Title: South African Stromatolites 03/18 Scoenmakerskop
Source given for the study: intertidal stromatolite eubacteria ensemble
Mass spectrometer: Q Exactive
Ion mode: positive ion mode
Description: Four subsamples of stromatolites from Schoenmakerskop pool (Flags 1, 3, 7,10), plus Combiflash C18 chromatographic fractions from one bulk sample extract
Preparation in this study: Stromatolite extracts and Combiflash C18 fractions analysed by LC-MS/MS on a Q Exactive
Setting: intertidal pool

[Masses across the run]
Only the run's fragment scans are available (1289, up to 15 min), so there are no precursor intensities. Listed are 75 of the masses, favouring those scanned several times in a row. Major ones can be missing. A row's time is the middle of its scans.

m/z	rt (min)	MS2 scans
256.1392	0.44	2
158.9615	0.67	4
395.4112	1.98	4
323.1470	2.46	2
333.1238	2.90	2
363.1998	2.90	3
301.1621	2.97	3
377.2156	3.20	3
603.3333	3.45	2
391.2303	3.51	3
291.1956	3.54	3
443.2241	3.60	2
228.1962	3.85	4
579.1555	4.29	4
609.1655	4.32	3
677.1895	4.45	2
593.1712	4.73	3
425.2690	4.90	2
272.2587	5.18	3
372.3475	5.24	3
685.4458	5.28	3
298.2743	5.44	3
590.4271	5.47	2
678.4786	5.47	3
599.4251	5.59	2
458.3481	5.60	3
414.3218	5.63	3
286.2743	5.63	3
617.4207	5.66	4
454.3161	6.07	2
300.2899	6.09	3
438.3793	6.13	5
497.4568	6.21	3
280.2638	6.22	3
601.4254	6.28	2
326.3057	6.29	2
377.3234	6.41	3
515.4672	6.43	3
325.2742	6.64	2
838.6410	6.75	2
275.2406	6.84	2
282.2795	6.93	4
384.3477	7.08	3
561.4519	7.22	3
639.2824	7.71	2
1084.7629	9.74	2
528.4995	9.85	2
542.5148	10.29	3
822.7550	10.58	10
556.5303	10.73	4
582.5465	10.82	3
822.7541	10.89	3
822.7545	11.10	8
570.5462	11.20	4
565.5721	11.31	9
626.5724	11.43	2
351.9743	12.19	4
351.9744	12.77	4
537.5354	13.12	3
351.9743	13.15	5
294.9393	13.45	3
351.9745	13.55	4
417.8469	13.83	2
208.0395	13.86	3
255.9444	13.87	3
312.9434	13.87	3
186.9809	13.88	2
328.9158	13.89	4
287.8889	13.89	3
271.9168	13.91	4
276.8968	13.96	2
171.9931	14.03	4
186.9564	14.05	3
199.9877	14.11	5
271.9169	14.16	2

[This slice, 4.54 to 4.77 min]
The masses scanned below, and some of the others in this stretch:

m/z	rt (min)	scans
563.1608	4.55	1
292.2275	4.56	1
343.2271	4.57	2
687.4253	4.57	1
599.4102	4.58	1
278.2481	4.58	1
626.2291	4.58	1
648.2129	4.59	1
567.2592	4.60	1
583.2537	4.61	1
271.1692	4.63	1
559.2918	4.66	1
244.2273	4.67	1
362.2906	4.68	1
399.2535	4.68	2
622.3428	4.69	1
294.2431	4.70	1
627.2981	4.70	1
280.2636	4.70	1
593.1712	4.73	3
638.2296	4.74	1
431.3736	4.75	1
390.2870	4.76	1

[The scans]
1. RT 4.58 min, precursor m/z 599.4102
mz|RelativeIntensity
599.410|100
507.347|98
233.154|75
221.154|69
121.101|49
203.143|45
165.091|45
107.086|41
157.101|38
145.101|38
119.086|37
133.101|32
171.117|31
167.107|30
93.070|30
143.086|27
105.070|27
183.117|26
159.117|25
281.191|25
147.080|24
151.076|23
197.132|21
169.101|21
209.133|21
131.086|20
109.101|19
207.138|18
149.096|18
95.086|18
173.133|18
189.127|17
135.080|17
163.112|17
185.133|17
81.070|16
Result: Tentative composition C40H55O4+.
Assigned peaks: m/z 599.410 C40H55O4+ precursor; m/z 507.347 C33H47O4+ (C7H8 lost); m/z 281.191 C20H25O+; m/z 233.154 C15H21O2+; m/z 221.154 C14H21O2+; m/z 209.133 C16H17+; m/z 207.138 C13H19O2+; m/z 203.143 C14H19O+; m/z 197.132 C15H17+; m/z 189.127 C13H17O+; m/z 185.133 C14H17+; m/z 183.117 C14H15+; m/z 173.133 C13H17+; m/z 171.117 C13H15+; m/z 169.101 C13H13+; m/z 167.107 C10H15O2+; m/z 165.091 C10H13O2+; m/z 163.112 C11H15O+; m/z 159.117 C12H15+; m/z 157.101 C12H13+; m/z 151.076 C9H11O2+; m/z 149.096 C10H13O+; m/z 147.080 C10H11O+; m/z 145.101 C11H13+; m/z 143.086 C11H11+; m/z 135.080 C9H11O+; m/z 133.101 C10H13+; m/z 131.086 C10H11+; m/z 121.101 C9H13+; m/z 119.086 C9H11+; m/z 109.101 C8H13+; m/z 107.086 C8H11+; m/z 105.070 C8H9+; m/z 95.086 C7H11+; m/z 93.070 C7H9+; m/z 81.070 C6H9+

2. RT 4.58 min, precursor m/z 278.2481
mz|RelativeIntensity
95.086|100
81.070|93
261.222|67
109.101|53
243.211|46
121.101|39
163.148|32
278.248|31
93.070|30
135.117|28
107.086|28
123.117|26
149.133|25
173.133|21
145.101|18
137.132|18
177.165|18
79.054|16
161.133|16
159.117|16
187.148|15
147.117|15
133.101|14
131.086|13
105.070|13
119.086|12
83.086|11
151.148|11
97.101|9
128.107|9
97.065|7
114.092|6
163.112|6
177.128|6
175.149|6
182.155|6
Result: The ion is C18H32NO+.
Assigned peaks: m/z 278.248 C18H32NO+ precursor; m/z 261.222 C18H29O+ (NH3 lost); m/z 243.211 C18H27+ (H2O + NH3 lost); m/z 182.155 C11H20NO+ (C7H12 lost); m/z 177.165 C13H21+; m/z 177.128 C12H17O+; m/z 175.149 C13H19+; m/z 163.148 C12H19+; m/z 163.112 C11H15O+; m/z 161.133 C12H17+; m/z 151.148 C11H19+; m/z 149.133 C11H17+; m/z 147.117 C11H15+; m/z 145.101 C11H13+; m/z 137.132 C10H17+; m/z 135.117 C10H15+; m/z 133.101 C10H13+; m/z 131.086 C10H11+; m/z 128.107 C7H14NO+; m/z 123.117 C9H15+; m/z 121.101 C9H13+; m/z 119.086 C9H11+; m/z 114.092 C6H12NO+; m/z 109.101 C8H13+; m/z 107.086 C8H11+; m/z 105.070 C8H9+; m/z 97.101 C7H13+; m/z 97.065 C6H9O+; m/z 95.086 C7H11+; m/z 93.070 C7H9+; m/z 83.086 C6H11+; m/z 81.070 C6H9+; m/z 79.054 C6H7+

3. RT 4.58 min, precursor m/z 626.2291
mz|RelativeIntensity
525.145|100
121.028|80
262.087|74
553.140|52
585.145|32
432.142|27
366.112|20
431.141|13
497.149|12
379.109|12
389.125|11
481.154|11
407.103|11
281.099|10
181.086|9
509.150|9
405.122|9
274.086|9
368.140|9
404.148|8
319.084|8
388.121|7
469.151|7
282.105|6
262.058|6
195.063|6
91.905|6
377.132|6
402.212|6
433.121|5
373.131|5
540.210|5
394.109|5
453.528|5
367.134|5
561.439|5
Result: Tentative composition C38H32N3O6+. This ion alone may not settle the call.
Assigned peaks: m/z 553.140 C34H21N2O6+ (C4H11N lost); m/z 525.145 C33H21N2O5+; m/z 509.150 C33H21N2O4+; m/z 497.149 C32H21N2O4+; m/z 481.154 C32H21N2O3+; m/z 431.141 C28H19N2O3+; m/z 407.103 C25H15N2O4+; m/z 405.122 C26H17N2O3+; m/z 404.148 C24H22NO5+; m/z 394.109 C25H16NO4+; m/z 389.125 C23H19NO5+•; m/z 379.109 C24H15N2O3+; m/z 377.132 C30H17+; m/z 368.140 C23H18N3O2+; m/z 367.134 C25H19O3+; m/z 366.112 C24H16NO3+; m/z 274.086 C18H12NO2+; m/z 262.087 C17H12NO2+; m/z 181.086 C10H13O3+; m/z 121.028 C7H5O2+

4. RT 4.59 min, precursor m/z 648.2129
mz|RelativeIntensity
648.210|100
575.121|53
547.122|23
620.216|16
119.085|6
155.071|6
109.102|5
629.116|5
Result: Fragments with one fitting formula: 155.071 C8H11O3+, 119.085 C9H11+, 109.102 C8H13+. No formula scored well. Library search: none.

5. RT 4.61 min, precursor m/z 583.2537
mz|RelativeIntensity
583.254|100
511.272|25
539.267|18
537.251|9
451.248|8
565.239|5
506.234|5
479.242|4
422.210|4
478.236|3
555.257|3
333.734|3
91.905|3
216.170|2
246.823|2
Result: Formula only (level 4): C32H38O10, [M+H]+.
Assigned peaks: m/z 583.254 C32H39O10+ precursor; m/z 555.257 C31H39O9+ (CO lost); m/z 539.267 C31H39O8+ (CO2 lost); m/z 537.251 C31H37O8+ (CH2O2 lost); m/z 511.272 C30H39O7+ (C2O3 lost); m/z 479.242 C29H35O6+; m/z 478.236 C29H34O6+•; m/z 451.248 C28H35O5+; m/z 422.210 C26H30O5+•

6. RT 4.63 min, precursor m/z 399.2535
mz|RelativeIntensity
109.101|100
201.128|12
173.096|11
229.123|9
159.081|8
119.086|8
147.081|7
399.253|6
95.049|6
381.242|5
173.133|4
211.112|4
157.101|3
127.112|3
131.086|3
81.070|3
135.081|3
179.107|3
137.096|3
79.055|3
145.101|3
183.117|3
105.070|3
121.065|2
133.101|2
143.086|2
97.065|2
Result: The ion is C25H35O4+.
Assigned peaks: m/z 399.253 C25H35O4+ precursor; m/z 381.242 C25H33O3+ (H2O lost); m/z 229.123 C15H17O2+; m/z 201.128 C14H17O+; m/z 173.133 C13H17+; m/z 173.096 C12H13O+; m/z 159.081 C11H11O+; m/z 147.081 C10H11O+; m/z 119.086 C9H11+; m/z 109.101 C8H13+; m/z 95.049 C6H7O+

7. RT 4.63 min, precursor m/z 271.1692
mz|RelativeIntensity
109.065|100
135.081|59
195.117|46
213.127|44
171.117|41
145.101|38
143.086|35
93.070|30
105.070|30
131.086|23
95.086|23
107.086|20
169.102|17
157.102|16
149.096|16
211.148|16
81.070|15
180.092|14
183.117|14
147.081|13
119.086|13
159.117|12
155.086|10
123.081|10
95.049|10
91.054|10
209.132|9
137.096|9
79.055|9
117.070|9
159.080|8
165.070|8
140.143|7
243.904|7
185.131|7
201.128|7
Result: The ion is C18H23O2+.
Assigned peaks: m/z 213.127 C15H17O+ (C3H6O lost); m/z 211.148 C16H19+ (C2H4O2 lost); m/z 209.132 C16H17+ (C2H6O2 lost); m/z 201.128 C14H17O+ (C4H6O lost); m/z 195.117 C15H15+ (C3H8O2 lost); m/z 183.117 C14H15+ (C4H8O2 lost); m/z 171.117 C13H15+; m/z 169.102 C13H13+; m/z 159.117 C12H15+; m/z 159.080 C11H11O+; m/z 157.102 C12H13+; m/z 155.086 C12H11+; m/z 149.096 C10H13O+; m/z 147.081 C10H11O+; m/z 145.101 C11H13+; m/z 143.086 C11H11+; m/z 137.096 C9H13O+; m/z 135.081 C9H11O+; m/z 131.086 C10H11+; m/z 123.081 C8H11O+; m/z 119.086 C9H11+; m/z 117.070 C9H9+; m/z 109.065 C7H9O+; m/z 107.086 C8H11+; m/z 105.070 C8H9+; m/z 95.086 C7H11+; m/z 95.049 C6H7O+; m/z 93.070 C7H9+; m/z 91.054 C7H7+; m/z 81.070 C6H9+; m/z 79.055 C6H7+

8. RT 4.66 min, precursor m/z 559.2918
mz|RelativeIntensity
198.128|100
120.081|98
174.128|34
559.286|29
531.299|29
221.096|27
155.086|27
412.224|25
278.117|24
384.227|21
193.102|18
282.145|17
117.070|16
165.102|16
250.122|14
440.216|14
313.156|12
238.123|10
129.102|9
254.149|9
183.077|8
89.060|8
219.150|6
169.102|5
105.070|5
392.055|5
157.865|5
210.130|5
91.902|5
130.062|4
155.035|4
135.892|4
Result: Tentative composition C32H39N4O5+. This ion alone may not settle the call.
Assigned peaks: m/z 559.286 C32H39N4O5+ precursor; m/z 531.299 C31H39N4O4+ (CO lost); m/z 412.224 C23H30N3O4+; m/z 313.156 C18H21N2O3+; m/z 282.145 C13H20N3O4+; m/z 278.117 C18H16NO2+; m/z 254.149 C12H20N3O3+; m/z 250.122 C17H16NO+; m/z 238.123 C16H16NO+; m/z 221.096 C16H13O+; m/z 219.150 C13H19N2O+; m/z 198.128 C14H16N+; m/z 193.102 C15H13+; m/z 183.077 C8H11N2O3+; m/z 174.128 C12H16N+; m/z 169.102 C13H13+; m/z 165.102 C9H13N2O+; m/z 155.086 C12H11+; m/z 129.102 C6H13N2O+; m/z 120.081 C8H10N+; m/z 117.070 C9H9+; m/z 105.070 C8H9+

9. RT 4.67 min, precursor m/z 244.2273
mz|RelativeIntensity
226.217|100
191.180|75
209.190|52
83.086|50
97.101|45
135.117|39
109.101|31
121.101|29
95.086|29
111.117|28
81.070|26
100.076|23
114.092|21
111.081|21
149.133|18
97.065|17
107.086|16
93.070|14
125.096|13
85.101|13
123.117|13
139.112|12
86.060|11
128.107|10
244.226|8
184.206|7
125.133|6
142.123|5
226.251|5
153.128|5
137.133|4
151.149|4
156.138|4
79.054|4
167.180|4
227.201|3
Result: The ion is C14H30NO2+.
Assigned peaks: m/z 244.226 C14H30NO2+ precursor; m/z 226.217 C14H28NO+ (H2O lost); m/z 209.190 C14H25O+ (H2O + NH3 lost); m/z 191.180 C14H23+ (2 H2O + NH3 lost); m/z 184.206 C12H26N+ (C2H4O2 lost); m/z 151.149 C11H19+; m/z 149.133 C11H17+; m/z 142.123 C8H16NO+; m/z 128.107 C7H14NO+; m/z 125.133 C9H17+; m/z 125.096 C8H13O+; m/z 123.117 C9H15+; m/z 121.101 C9H13+; m/z 114.092 C6H12NO+; m/z 111.117 C8H15+; m/z 111.081 C7H11O+; m/z 109.101 C8H13+; m/z 107.086 C8H11+; m/z 100.076 C5H10NO+; m/z 97.101 C7H13+; m/z 97.065 C6H9O+; m/z 95.086 C7H11+; m/z 93.070 C7H9+; m/z 86.060 C4H8NO+; m/z 85.101 C6H13+; m/z 83.086 C6H11+; m/z 81.070 C6H9+

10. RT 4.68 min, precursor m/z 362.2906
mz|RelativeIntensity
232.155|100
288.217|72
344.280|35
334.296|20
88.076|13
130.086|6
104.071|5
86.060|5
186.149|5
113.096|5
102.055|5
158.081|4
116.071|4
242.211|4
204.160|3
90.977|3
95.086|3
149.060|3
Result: Ion C19H40NO5+, likely [M+H]+ of C19H39NO5; structure open.
Assigned peaks: m/z 344.280 C19H38NO4+ (H2O lost); m/z 334.296 C18H40NO4+ (CO lost); m/z 288.217 C15H30NO4+ (C4H10O lost); m/z 232.155 C11H22NO4+; m/z 186.149 C10H20NO2+; m/z 158.081 C7H12NO3+; m/z 130.086 C6H12NO2+; m/z 116.071 C5H10NO2+; m/z 113.096 C7H13O+; m/z 104.071 C4H10NO2+; m/z 102.055 C4H8NO2+; m/z 88.076 C4H10NO+; m/z 86.060 C4H8NO+

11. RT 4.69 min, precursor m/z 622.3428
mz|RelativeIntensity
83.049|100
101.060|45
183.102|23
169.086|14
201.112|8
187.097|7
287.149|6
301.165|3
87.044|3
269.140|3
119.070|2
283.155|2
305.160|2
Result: Ion C29H52NO13+, likely [M+NH4]+ of C29H48O13; structure open.
Assigned peaks: m/z 287.149 C14H23O6+; m/z 201.112 C10H17O4+; m/z 187.097 C9H15O4+; m/z 183.102 C10H15O3+; m/z 169.086 C9H13O3+; m/z 101.060 C5H9O2+; m/z 83.049 C5H7O+

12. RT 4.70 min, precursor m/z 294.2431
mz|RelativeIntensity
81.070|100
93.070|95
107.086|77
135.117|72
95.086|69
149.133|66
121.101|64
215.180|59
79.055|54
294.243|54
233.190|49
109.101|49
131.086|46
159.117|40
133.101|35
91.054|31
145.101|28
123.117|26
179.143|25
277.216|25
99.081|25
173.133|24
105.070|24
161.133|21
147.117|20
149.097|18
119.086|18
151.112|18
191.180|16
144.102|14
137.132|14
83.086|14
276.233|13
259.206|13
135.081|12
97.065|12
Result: The ion is C18H32NO2+.
Assigned peaks: m/z 294.243 C18H32NO2+ precursor; m/z 277.216 C18H29O2+ (NH3 lost); m/z 276.233 C18H30NO+ (H2O lost); m/z 259.206 C18H27O+ (H2O + NH3 lost); m/z 233.190 C16H25O+ (C2H7NO lost); m/z 215.180 C16H23+; m/z 191.180 C14H23+; m/z 179.143 C12H19O+; m/z 161.133 C12H17+; m/z 159.117 C12H15+; m/z 151.112 C10H15O+; m/z 149.133 C11H17+; m/z 149.097 C10H13O+; m/z 147.117 C11H15+; m/z 145.101 C11H13+; m/z 144.102 C7H14NO2+; m/z 137.132 C10H17+; m/z 135.117 C10H15+; m/z 135.081 C9H11O+; m/z 133.101 C10H13+; m/z 131.086 C10H11+; m/z 123.117 C9H15+; m/z 121.101 C9H13+; m/z 119.086 C9H11+; m/z 109.101 C8H13+; m/z 107.086 C8H11+; m/z 105.070 C8H9+; m/z 99.081 C6H11O+; m/z 97.065 C6H9O+; m/z 95.086 C7H11+; m/z 93.070 C7H9+; m/z 91.054 C7H7+; m/z 83.086 C6H11+; m/z 81.070 C6H9+; m/z 79.055 C6H7+

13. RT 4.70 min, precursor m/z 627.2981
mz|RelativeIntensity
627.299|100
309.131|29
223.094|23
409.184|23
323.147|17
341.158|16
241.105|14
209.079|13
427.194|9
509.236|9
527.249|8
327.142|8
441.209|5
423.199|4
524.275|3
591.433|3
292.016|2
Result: Comes out with scan 11, and together they fit one molecule, C29H48O13, as [M+NH4]+ there and [M+Na]+ here. That would make the ion C29H48NaO13+.
Assigned peaks: m/z 627.299 C29H48NaO13+ precursor; m/z 441.209 C20H34NaO9+; m/z 427.194 C19H32NaO9+; m/z 423.199 C20H32NaO8+; m/z 409.184 C19H30NaO8+; m/z 341.158 C15H26NaO7+; m/z 327.142 C14H24NaO7+; m/z 323.147 C15H24NaO6+; m/z 309.131 C14H22NaO6+; m/z 241.105 C10H18NaO5+; m/z 223.094 C10H16NaO4+; m/z 209.079 C9H14NaO4+

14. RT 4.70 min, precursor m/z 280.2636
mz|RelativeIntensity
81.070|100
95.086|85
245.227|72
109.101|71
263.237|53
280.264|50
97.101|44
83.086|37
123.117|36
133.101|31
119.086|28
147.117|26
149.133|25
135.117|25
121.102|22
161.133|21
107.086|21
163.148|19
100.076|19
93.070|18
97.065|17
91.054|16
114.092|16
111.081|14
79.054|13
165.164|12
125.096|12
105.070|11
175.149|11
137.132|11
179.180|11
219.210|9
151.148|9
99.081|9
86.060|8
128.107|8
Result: Likely the lipid FA 18:2 amide (C18H33NO, [M+H]+).
Assigned peaks: m/z 280.264 C18H34NO+ precursor; m/z 263.237 C18H31O+ (NH3 lost); m/z 245.227 C18H29+ (H2O + NH3 lost); m/z 219.210 C16H27+ (C2H7NO lost); m/z 179.180 C13H23+; m/z 165.164 C12H21+; m/z 163.148 C12H19+; m/z 151.148 C11H19+; m/z 149.133 C11H17+; m/z 147.117 C11H15+; m/z 137.132 C10H17+; m/z 135.117 C10H15+; m/z 133.101 C10H13+; m/z 128.107 C7H14NO+; m/z 125.096 C8H13O+; m/z 123.117 C9H15+; m/z 121.102 C9H13+; m/z 119.086 C9H11+; m/z 114.092 C6H12NO+; m/z 111.081 C7H11O+; m/z 109.101 C8H13+; m/z 107.086 C8H11+; m/z 105.070 C8H9+; m/z 100.076 C5H10NO+; m/z 99.081 C6H11O+; m/z 97.101 C7H13+; m/z 97.065 C6H9O+; m/z 95.086 C7H11+; m/z 93.070 C7H9+; m/z 91.054 C7H7+; m/z 86.060 C4H8NO+; m/z 83.086 C6H11+; m/z 81.070 C6H9+; m/z 79.054 C6H7+

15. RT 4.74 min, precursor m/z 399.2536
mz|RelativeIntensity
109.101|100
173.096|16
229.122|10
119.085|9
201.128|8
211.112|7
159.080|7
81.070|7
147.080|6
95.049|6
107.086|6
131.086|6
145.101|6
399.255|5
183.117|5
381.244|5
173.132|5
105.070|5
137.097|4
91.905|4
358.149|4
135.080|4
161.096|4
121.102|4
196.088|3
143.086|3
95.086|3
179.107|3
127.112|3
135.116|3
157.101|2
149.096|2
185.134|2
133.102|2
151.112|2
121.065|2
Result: The ion is C25H35O4+.
Assigned peaks: m/z 399.255 C25H35O4+ precursor; m/z 381.244 C25H33O3+ (H2O lost); m/z 229.122 C15H17O2+; m/z 211.112 C15H15O+; m/z 201.128 C14H17O+; m/z 183.117 C14H15+; m/z 173.132 C13H17+; m/z 173.096 C12H13O+; m/z 159.080 C11H11O+; m/z 147.080 C10H11O+; m/z 145.101 C11H13+; m/z 137.097 C9H13O+; m/z 131.086 C10H11+; m/z 119.085 C9H11+; m/z 109.101 C8H13+; m/z 107.086 C8H11+; m/z 105.070 C8H9+; m/z 95.049 C6H7O+; m/z 81.070 C6H9+

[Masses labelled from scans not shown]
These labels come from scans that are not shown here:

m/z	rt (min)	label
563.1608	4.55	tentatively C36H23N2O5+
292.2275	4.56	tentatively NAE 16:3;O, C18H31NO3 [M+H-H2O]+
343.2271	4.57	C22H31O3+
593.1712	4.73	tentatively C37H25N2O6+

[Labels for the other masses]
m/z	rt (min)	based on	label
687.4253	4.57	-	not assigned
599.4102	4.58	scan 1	tentatively C40H55O4+
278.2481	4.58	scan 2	C18H32NO+
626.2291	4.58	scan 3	tentatively C38H32N3O6+
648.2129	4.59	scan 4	not assigned
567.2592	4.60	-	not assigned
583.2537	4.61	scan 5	probably C32H38O10 [M+H]+
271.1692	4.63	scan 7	C18H23O2+
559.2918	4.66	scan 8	tentatively C32H39N4O5+
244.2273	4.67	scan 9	C14H30NO2+
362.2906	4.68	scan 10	probably C19H39NO5 [M+H]+
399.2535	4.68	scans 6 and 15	C25H35O4+
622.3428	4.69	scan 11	probably C29H48O13 [M+NH4]+
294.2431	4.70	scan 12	C18H32NO2+
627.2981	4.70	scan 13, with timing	probably [M+Na]+ of the molecule that gives 622.3428 (C29H48O13)
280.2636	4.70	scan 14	likely FA 18:2 amide, C18H33NO [M+H]+
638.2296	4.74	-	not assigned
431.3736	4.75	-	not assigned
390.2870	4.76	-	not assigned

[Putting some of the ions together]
- At 4.69 min, 2 masses probably come from one molecule, C29H48O13: 622.3428 [M+NH4]+ and 627.2981 [M+Na]+.